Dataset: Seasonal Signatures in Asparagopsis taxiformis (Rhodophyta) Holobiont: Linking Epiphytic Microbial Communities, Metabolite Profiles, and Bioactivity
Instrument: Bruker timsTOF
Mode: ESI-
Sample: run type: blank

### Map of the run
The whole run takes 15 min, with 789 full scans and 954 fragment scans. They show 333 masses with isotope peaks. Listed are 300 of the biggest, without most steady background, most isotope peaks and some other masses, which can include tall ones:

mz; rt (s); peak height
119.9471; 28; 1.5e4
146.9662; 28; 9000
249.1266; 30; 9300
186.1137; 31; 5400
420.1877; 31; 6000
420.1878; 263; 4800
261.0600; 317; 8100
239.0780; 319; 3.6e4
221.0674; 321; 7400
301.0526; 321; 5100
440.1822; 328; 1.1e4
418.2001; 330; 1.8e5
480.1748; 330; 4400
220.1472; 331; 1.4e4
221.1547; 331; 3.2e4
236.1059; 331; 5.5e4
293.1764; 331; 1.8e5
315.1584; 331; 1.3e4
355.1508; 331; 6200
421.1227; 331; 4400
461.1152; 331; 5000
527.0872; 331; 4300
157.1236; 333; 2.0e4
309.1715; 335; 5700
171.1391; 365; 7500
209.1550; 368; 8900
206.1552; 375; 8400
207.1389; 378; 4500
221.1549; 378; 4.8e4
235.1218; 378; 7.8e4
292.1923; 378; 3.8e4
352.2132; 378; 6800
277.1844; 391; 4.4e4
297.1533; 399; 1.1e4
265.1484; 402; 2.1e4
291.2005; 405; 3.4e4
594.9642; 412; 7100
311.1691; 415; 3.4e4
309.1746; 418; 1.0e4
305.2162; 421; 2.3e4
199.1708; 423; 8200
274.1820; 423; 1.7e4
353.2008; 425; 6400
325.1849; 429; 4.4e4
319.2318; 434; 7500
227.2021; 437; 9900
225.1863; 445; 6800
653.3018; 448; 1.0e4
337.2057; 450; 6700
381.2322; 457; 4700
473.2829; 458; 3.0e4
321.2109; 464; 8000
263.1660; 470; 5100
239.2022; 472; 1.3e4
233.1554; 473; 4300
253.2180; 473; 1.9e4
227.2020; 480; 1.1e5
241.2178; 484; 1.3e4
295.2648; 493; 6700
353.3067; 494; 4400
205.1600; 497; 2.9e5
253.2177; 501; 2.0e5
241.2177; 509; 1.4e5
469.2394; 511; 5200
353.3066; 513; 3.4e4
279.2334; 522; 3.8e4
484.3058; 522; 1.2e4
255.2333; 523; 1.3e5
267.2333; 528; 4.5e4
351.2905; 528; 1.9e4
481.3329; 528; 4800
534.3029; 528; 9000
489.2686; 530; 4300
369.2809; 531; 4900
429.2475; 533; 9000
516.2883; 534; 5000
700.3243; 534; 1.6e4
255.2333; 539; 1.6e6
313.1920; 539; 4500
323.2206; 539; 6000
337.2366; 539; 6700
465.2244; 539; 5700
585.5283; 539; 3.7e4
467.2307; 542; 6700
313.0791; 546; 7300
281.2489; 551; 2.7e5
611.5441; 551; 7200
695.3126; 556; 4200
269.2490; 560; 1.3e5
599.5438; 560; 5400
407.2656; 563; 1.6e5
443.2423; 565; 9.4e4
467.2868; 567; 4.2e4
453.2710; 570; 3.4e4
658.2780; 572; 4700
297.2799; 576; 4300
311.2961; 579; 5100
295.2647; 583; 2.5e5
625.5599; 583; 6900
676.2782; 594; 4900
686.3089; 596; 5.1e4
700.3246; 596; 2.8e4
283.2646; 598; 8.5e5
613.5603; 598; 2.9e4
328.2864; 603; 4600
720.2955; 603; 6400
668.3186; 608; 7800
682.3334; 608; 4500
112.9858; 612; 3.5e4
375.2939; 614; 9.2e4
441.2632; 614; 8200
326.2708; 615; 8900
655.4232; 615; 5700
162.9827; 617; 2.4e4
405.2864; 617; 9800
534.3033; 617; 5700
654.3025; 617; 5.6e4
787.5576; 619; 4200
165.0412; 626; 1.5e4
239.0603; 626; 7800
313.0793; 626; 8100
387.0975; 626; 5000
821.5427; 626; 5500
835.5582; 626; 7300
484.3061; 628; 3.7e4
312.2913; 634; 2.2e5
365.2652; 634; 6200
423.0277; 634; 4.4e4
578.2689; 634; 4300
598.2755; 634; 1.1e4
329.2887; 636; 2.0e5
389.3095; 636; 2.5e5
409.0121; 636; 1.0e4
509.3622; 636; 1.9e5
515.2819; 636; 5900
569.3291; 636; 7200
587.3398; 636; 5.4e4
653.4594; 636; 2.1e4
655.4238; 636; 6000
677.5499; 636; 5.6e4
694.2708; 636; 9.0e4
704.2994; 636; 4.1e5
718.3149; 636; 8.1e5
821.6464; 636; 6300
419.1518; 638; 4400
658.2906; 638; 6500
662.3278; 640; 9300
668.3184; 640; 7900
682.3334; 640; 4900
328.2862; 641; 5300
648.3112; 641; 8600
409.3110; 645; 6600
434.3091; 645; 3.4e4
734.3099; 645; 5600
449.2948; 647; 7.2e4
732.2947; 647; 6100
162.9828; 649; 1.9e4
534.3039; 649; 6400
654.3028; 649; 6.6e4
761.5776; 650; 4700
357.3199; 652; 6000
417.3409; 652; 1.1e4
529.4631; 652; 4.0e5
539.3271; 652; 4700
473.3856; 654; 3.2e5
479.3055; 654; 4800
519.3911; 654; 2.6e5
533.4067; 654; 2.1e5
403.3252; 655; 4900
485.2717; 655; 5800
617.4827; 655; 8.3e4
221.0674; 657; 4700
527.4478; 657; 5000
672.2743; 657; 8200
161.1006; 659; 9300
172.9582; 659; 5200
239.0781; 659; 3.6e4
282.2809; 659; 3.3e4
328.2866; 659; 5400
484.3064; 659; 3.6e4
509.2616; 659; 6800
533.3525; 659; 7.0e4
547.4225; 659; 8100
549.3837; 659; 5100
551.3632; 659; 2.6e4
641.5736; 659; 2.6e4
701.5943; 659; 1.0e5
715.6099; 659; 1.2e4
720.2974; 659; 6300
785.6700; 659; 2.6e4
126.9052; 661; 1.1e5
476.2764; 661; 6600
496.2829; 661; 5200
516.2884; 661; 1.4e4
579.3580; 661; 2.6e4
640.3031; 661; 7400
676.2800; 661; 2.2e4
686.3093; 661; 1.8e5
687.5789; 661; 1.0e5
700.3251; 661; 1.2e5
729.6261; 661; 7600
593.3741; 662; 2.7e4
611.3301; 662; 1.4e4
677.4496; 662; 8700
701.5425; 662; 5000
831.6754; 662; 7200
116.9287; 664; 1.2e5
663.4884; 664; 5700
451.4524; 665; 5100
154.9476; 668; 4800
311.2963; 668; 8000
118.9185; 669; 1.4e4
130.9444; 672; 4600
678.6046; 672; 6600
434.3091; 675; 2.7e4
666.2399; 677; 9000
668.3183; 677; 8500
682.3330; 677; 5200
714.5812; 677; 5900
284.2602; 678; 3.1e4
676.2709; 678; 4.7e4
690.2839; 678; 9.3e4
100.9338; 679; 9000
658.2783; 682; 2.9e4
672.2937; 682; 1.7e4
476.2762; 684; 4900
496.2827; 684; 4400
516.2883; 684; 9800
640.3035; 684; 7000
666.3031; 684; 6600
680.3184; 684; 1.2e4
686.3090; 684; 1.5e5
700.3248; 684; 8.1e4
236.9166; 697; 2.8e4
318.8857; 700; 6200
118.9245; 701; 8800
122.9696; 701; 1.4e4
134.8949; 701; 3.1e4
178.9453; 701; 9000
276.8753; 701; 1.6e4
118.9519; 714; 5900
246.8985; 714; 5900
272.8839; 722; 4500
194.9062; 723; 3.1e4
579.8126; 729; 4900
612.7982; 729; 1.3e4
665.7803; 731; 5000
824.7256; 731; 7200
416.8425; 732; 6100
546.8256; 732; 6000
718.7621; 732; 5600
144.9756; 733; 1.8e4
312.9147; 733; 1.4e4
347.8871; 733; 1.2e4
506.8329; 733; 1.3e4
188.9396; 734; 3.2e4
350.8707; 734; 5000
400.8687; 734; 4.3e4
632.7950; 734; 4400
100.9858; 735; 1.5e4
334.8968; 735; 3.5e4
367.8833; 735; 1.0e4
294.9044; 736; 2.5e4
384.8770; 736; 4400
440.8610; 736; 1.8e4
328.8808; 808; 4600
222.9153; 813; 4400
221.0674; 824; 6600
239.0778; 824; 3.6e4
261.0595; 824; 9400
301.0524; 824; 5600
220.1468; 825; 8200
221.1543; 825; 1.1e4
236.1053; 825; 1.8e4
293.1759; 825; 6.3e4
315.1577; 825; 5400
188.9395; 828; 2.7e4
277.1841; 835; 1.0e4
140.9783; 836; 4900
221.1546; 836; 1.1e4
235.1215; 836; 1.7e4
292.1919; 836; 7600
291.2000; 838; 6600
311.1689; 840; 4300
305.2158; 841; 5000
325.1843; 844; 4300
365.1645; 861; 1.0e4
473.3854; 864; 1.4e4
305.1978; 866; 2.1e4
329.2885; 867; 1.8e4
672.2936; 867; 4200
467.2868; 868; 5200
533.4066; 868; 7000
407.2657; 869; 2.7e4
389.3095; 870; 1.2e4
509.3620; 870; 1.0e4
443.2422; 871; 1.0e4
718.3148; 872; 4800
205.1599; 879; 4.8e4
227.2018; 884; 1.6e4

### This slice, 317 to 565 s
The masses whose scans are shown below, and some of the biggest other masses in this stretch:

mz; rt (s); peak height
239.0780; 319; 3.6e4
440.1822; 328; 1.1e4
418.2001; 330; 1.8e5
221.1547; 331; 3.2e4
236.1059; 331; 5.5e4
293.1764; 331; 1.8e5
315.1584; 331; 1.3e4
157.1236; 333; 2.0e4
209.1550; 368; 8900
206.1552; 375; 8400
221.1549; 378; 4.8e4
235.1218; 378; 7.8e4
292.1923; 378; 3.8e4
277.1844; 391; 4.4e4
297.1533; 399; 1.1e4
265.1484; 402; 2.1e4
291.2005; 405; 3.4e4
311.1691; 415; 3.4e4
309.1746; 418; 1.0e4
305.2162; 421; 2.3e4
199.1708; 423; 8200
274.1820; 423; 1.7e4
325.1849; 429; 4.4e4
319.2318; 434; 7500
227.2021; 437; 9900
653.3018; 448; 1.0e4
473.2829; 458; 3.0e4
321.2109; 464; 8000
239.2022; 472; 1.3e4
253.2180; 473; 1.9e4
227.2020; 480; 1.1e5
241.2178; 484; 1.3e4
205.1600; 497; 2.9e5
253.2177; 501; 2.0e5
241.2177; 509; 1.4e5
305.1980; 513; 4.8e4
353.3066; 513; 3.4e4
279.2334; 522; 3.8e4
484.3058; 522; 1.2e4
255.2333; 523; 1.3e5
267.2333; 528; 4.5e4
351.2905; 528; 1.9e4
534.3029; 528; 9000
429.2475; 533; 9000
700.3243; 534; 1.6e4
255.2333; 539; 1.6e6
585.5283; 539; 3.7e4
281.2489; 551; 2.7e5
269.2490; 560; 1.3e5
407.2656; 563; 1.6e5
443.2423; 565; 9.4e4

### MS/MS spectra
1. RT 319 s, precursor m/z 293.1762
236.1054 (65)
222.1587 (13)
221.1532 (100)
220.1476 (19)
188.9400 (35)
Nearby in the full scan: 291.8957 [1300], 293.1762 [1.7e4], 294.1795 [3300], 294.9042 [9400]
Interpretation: The ion is C17H25O4-. This scan alone may not settle the call.

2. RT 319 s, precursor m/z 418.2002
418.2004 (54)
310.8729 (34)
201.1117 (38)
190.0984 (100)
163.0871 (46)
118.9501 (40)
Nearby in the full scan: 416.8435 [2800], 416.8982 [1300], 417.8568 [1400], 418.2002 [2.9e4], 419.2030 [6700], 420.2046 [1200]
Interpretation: Likely formula C22H25N7O2 ([M-H]-, ion C22H24N7O2-). This scan alone may not settle the call.
Peaks: m/z 418.2004 precursor; m/z 190.0984 C10H12N3O-; m/z 163.0871 C9H11N2O-
Candidates for C22H25N7O2 [M-H]-, with the chance of each: 0.28 Cn1cc(-c2[nH]c3cc(NC(=O)C(N)C4CCCCC4)cc4c3c2C=NNC4=O)cn1; 0.72 something else

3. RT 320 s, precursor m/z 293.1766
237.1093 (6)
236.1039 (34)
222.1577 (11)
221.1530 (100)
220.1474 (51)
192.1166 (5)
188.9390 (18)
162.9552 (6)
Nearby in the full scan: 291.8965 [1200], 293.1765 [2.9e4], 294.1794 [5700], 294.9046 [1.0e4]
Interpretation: The ion is C17H25O4-. This scan alone may not settle the call.

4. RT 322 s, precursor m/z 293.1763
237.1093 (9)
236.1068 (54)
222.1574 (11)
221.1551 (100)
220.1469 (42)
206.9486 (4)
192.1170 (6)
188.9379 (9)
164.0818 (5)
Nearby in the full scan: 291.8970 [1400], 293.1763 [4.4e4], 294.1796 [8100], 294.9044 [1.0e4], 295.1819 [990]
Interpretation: Likely formula C17H26O4 ([M-H]-, ion C17H25O4-). Class: Prenol lipids. This scan alone may not settle the call.
Peaks: m/z 221.1551 C14H21O2-; m/z 220.1469 C14H20O2-•
Candidates for C17H26O4 [M-H]-, with the chance of each: 0.27 6-Gingerol, CCCCCC(O)CC(=O)CCc1ccc(O)c(OC)c1; 0.05 Embelin, CCCCCCCC=CCCc1c(O)c(O)cc(O)c1O; 0.68 something else

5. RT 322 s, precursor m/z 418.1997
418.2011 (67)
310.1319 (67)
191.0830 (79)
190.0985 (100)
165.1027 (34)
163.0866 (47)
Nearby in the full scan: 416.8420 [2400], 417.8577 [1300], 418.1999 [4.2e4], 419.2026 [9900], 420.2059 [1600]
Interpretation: Likely formula C22H25N7O2 ([M-H]-, ion C22H24N7O2-). This scan alone may not settle the call.
Peaks: m/z 418.2011 precursor; m/z 310.1319 C16H16N5O2-; m/z 191.0830 C10H11N2O2-; m/z 190.0985 C10H12N3O-; m/z 165.1027 C9H13N2O-; m/z 163.0866 C7H9N5-•
Candidates for C22H25N7O2 [M-H]-, with the chance of each: 0.28 Cn1cc(-c2[nH]c3cc(NC(=O)C(N)C4CCCCC4)cc4c3c2C=NNC4=O)cn1; 0.72 something else

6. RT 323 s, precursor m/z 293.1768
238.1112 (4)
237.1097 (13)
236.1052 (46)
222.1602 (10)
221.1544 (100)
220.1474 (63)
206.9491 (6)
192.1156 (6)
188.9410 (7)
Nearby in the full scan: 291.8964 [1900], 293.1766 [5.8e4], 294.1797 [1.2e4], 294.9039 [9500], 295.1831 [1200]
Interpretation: Tentatively CC(C)(C)C1=CC(O)(CCC(=O)O)C=C(C(C)(C)C)C1=O or a related isomer (C17H26O4, [M-H]-).
Peaks: m/z 236.1052 C13H16O4-•; m/z 221.1544 C14H21O2-; m/z 220.1474 C14H20O2-•
Candidates for C17H26O4 [M-H]-, with the chance of each: 0.43 CC(C)(C)C1=CC(O)(CCC(=O)O)C=C(C(C)(C)C)C1=O; 0.10 2-(3,5-ditert-butyl-4-hydroxyphenoxy)propanoic acid, CC(Oc1cc(C(C)(C)C)c(O)c(C(C)(C)C)c1)C(=O)O; 0.47 something else

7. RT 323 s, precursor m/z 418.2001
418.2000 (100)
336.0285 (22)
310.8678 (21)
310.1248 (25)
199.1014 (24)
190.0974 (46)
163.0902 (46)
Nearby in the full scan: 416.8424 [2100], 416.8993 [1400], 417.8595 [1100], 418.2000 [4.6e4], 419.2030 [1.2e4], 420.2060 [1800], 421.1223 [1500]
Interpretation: Ion formula probably C22H24N7O2-. This scan alone may not settle the call.

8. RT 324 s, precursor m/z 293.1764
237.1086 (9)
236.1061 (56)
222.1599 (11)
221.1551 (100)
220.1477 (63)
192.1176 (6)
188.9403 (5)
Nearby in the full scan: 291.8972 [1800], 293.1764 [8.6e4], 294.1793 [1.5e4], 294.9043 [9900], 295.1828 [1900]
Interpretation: Tentatively CC(C)(C)C1=CC(O)(CCC(=O)O)C=C(C(C)(C)C)C1=O or a related isomer (C17H26O4, [M-H]-).
Peaks: m/z 236.1061 C13H16O4-•; m/z 221.1551 C14H21O2-; m/z 220.1477 C14H20O2-•
Candidates for C17H26O4 [M-H]-, with the chance of each: 0.44 CC(C)(C)C1=CC(O)(CCC(=O)O)C=C(C(C)(C)C)C1=O; 0.10 2-(3,5-ditert-butyl-4-hydroxyphenoxy)propanoic acid, CC(Oc1cc(C(C)(C)C)c(O)c(C(C)(C)C)c1)C(=O)O; 0.46 something else

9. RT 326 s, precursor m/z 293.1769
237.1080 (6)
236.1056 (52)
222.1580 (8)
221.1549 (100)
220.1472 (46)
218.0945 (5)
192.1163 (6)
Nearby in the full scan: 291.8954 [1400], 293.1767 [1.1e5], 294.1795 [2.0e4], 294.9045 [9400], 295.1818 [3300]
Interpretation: Tentatively CC(C)(C)C1=CC(O)(CCC(=O)O)C=C(C(C)(C)C)C1=O or a related isomer (C17H26O4, [M-H]-).
Peaks: m/z 236.1056 C13H16O4-•; m/z 221.1549 C14H21O2-; m/z 220.1472 C14H20O2-•
Candidates for C17H26O4 [M-H]-, with the chance of each: 0.44 CC(C)(C)C1=CC(O)(CCC(=O)O)C=C(C(C)(C)C)C1=O; 0.10 2-(3,5-ditert-butyl-4-hydroxyphenoxy)propanoic acid, CC(Oc1cc(C(C)(C)C)c(O)c(C(C)(C)C)c1)C(=O)O; 0.46 something else

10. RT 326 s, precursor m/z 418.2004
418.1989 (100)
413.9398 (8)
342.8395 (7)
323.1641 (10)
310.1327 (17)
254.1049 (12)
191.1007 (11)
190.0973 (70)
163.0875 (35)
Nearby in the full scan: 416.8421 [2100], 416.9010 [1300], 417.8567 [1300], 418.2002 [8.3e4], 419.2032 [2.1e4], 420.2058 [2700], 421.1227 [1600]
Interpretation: Likely formula C22H25N7O2 ([M-H]-, ion C22H24N7O2-).
Peaks: m/z 418.1989 precursor; m/z 254.1049 C13H12N5O-; m/z 190.0973 C8H10N6-•; m/z 163.0875 C9H11N2O-

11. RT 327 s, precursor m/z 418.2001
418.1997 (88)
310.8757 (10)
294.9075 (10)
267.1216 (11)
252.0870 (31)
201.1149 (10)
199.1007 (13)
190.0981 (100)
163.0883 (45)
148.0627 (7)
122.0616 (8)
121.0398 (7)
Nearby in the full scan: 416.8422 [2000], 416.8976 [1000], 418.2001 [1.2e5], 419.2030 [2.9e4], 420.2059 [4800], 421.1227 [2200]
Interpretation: Likely formula C22H25N7O2 ([M-H]-, ion C22H24N7O2-).
Peaks: m/z 418.1997 precursor; m/z 201.1149 C11H13N4-; m/z 199.1007 C13H13NO-•; m/z 190.0981 C10H12N3O-; m/z 163.0883 C9H11N2O-; m/z 148.0627 C6H6N5-; m/z 122.0616 C7H8NO-

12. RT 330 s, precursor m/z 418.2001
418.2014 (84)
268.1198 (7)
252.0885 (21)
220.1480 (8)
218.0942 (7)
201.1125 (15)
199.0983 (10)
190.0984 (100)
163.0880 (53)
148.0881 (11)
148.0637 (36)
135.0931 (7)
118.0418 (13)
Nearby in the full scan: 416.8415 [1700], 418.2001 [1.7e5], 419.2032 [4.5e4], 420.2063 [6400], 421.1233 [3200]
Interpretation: Likely formula C22H25N7O2 ([M-H]-, ion C22H24N7O2-).
Peaks: m/z 418.2014 precursor; m/z 268.1198 C14H14N5O-; m/z 252.0885 C13H10N5O-; m/z 218.0942 C11H12N3O2-; m/z 199.0983 C11H11N4-; m/z 190.0984 C10H12N3O-; m/z 163.0880 C9H11N2O-; m/z 148.0881 C8H10N3-; m/z 148.0637 C6H6N5-; m/z 135.0931 C8H11N2-; m/z 118.0418 C6H4N3-

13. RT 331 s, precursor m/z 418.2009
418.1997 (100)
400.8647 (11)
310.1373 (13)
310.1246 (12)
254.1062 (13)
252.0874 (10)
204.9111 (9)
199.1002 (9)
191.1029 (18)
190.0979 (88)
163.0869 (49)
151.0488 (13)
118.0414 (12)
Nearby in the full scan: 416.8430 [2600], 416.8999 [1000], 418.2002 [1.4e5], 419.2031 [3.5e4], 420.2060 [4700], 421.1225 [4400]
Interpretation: Likely formula C22H25N7O2 ([M-H]-, ion C22H24N7O2-).
Peaks: m/z 418.1997 precursor; m/z 254.1062 C15H14N2O2-•; m/z 199.1002 C13H13NO-•; m/z 190.0979 C10H12N3O-; m/z 163.0869 C9H11N2O-; m/z 118.0414 C6H4N3-

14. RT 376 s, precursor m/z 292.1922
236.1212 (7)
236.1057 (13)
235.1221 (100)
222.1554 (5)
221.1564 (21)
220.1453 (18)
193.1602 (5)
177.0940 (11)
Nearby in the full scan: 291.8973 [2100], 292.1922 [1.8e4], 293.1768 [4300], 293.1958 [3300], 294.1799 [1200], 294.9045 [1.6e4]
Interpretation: Ranked ion formulas (unconfirmed): C17H26NO3- 0.66. The first would be C17H27NO3 as [M-H]-. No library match.

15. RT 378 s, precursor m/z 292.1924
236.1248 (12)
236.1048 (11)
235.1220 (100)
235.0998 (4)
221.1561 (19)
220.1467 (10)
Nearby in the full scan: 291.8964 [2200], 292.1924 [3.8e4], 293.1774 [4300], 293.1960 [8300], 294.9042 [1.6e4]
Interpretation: Ranked ion formulas (unconfirmed): C17H26NO3- 0.81. The first would be C17H27NO3 as [M-H]-. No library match.

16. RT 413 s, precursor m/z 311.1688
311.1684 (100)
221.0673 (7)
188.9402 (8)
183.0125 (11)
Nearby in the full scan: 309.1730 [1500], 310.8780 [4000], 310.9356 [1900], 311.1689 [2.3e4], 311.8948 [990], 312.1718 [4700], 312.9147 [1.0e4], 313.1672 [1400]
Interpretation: Ion formula probably C17H27O3S-.

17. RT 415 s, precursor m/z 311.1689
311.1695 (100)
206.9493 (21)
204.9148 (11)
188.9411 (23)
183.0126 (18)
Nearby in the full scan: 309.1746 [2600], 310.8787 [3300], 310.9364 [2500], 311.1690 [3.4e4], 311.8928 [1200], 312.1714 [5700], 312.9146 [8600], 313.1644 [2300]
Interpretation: Likely formula C17H28O3S ([M-H]-, ion C17H27O3S-).

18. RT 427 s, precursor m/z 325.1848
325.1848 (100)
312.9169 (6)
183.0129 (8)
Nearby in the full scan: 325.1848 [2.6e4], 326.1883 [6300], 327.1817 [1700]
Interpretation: Likely formula C18H30O3S ([M-H]-, ion C18H29O3S-). This scan alone may not settle the call.
Peaks: m/z 325.1848 precursor; m/z 183.0129 C8H7O3S-
Candidates for C18H30O3S [M-H]-, with the chance of each: 0.16 4-dodecan-3-ylbenzenesulfonic acid, CCCCCCCCCC(CC)c1ccc(S(=O)(=O)O)cc1; 0.11 4-dodecan-6-ylbenzenesulfonic acid, CCCCCCC(CCCCC)c1ccc(S(=O)(=O)O)cc1; 0.06 4-dodecan-2-ylbenzenesulfonic acid, CCCCCCCCCCC(C)c1ccc(S(=O)(=O)O)cc1; 0.05 Dodecylbenzenesulfonic acid, CCCCCCCCCCCCc1ccc(S(=O)(=O)O)cc1; 0.62 something else

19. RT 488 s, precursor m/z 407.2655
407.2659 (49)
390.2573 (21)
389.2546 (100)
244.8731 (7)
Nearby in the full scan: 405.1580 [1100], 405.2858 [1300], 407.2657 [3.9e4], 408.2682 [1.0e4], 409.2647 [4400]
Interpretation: Ion formula probably C20H39O8-. Possibly formed in the source.
Peaks: m/z 407.2659 precursor; m/z 389.2546 C20H37O7-

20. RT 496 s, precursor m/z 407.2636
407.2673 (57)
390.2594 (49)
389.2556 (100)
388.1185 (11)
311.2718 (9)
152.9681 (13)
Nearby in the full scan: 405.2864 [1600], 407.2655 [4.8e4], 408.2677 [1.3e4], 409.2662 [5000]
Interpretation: Ion formula probably C20H39O8-. This scan alone may not settle the call.
Peaks: m/z 407.2673 precursor; m/z 389.2556 C20H37O7-

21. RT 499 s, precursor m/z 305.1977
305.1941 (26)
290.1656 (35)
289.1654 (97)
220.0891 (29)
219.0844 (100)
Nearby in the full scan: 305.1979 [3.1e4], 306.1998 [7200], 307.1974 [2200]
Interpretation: Ion formula probably C15H29O6-. This scan alone may not settle the call. Some main peaks are unassigned, so the spectrum may be mixed.

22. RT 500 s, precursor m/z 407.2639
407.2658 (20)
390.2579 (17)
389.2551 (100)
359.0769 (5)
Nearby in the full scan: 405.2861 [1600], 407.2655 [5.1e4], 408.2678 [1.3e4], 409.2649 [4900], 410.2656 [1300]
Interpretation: Ion formula probably C20H39O8-. This scan alone may not settle the call.
Peaks: m/z 407.2658 precursor; m/z 389.2551 C20H37O7-

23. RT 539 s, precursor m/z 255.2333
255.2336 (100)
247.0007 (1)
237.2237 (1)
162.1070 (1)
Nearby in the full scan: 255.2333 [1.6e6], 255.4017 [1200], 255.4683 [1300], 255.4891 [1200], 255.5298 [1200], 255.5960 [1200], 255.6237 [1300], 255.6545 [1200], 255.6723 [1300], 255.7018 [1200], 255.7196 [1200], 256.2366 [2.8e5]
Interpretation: Ion formula probably C16H31O2-. This scan alone may not settle the call.

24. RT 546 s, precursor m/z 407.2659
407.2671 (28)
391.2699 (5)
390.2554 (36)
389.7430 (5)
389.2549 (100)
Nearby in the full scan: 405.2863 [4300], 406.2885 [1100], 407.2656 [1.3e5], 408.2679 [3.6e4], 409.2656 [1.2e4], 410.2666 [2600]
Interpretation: The ion is C20H39O8-. This scan alone may not settle the call.
Peaks: m/z 407.2671 precursor; m/z 389.2549 C20H37O7-

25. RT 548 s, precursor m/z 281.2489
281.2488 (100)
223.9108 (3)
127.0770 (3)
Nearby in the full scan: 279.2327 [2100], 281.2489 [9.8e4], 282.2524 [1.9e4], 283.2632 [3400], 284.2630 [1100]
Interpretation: The ion is C18H33O2-. This scan alone may not settle the call.

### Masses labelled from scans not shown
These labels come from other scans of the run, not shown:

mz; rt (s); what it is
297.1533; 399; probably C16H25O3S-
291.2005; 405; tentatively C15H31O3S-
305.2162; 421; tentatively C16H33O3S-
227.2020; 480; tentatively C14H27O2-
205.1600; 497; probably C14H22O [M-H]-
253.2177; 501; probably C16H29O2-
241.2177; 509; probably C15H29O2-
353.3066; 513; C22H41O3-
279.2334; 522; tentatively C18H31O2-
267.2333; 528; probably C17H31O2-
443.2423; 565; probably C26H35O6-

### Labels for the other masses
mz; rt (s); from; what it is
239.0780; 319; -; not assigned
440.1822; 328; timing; probably [M+Na-2H]- of the molecule that gives 418.2001 (C22H25N7O2)
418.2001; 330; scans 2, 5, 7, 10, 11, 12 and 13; probably C22H25N7O2 [M-H]-
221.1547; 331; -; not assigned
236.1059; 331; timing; probably an in-source fragment of the molecule that gives 293.1764 (tentatively CC(C)(C)C1=CC(O)(CCC(=O)O)C=C(C(C)(C)C)C1=O or an isomer), usually a lab contaminant
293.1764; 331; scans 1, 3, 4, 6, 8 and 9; tentatively CC(C)(C)C1=CC(O)(CCC(=O)O)C=C(C(C)(C)C)C1=O or an isomer, C17H26O4 [M-H]-, usually a lab contaminant
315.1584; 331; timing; probably [M+Na-2H]- of the molecule that gives 293.1764 (tentatively CC(C)(C)C1=CC(O)(CCC(=O)O)C=C(C(C)(C)C)C1=O or an isomer), usually a lab contaminant
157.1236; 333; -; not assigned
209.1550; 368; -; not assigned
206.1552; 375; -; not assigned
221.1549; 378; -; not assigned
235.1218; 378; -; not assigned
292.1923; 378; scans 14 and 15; not assigned
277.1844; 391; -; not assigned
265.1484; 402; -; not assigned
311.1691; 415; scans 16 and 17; probably C17H28O3S [M-H]-
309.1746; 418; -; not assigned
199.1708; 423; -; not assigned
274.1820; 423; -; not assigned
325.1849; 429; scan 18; probably C18H30O3S [M-H]-
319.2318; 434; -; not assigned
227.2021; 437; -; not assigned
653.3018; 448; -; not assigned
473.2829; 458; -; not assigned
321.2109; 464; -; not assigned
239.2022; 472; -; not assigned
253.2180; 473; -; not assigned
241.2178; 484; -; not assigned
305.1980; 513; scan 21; tentatively C15H29O6- (the spectrum may be mixed)
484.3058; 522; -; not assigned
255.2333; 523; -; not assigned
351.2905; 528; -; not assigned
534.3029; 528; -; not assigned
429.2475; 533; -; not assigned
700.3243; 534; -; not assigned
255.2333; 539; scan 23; tentatively C16H31O2-
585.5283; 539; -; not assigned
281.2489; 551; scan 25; probably C18H33O2-
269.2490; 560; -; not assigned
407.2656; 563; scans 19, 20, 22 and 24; tentatively C20H39O8-

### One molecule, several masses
- At 330 s, 2 masses probably come from one molecule, C22H25N7O2: 418.2001 [M-H]- and 440.1822 [M+Na-2H]-.
- At 331 s, 3 masses probably come from one molecule, tentatively CC(C)(C)C1=CC(O)(CCC(=O)O)C=C(C(C)(C)C)C1=O or an isomer (C17H26O4), usually a lab contaminant: 293.1764 [M-H]-, 315.1584 [M+Na-2H]- and 236.1059 fragment.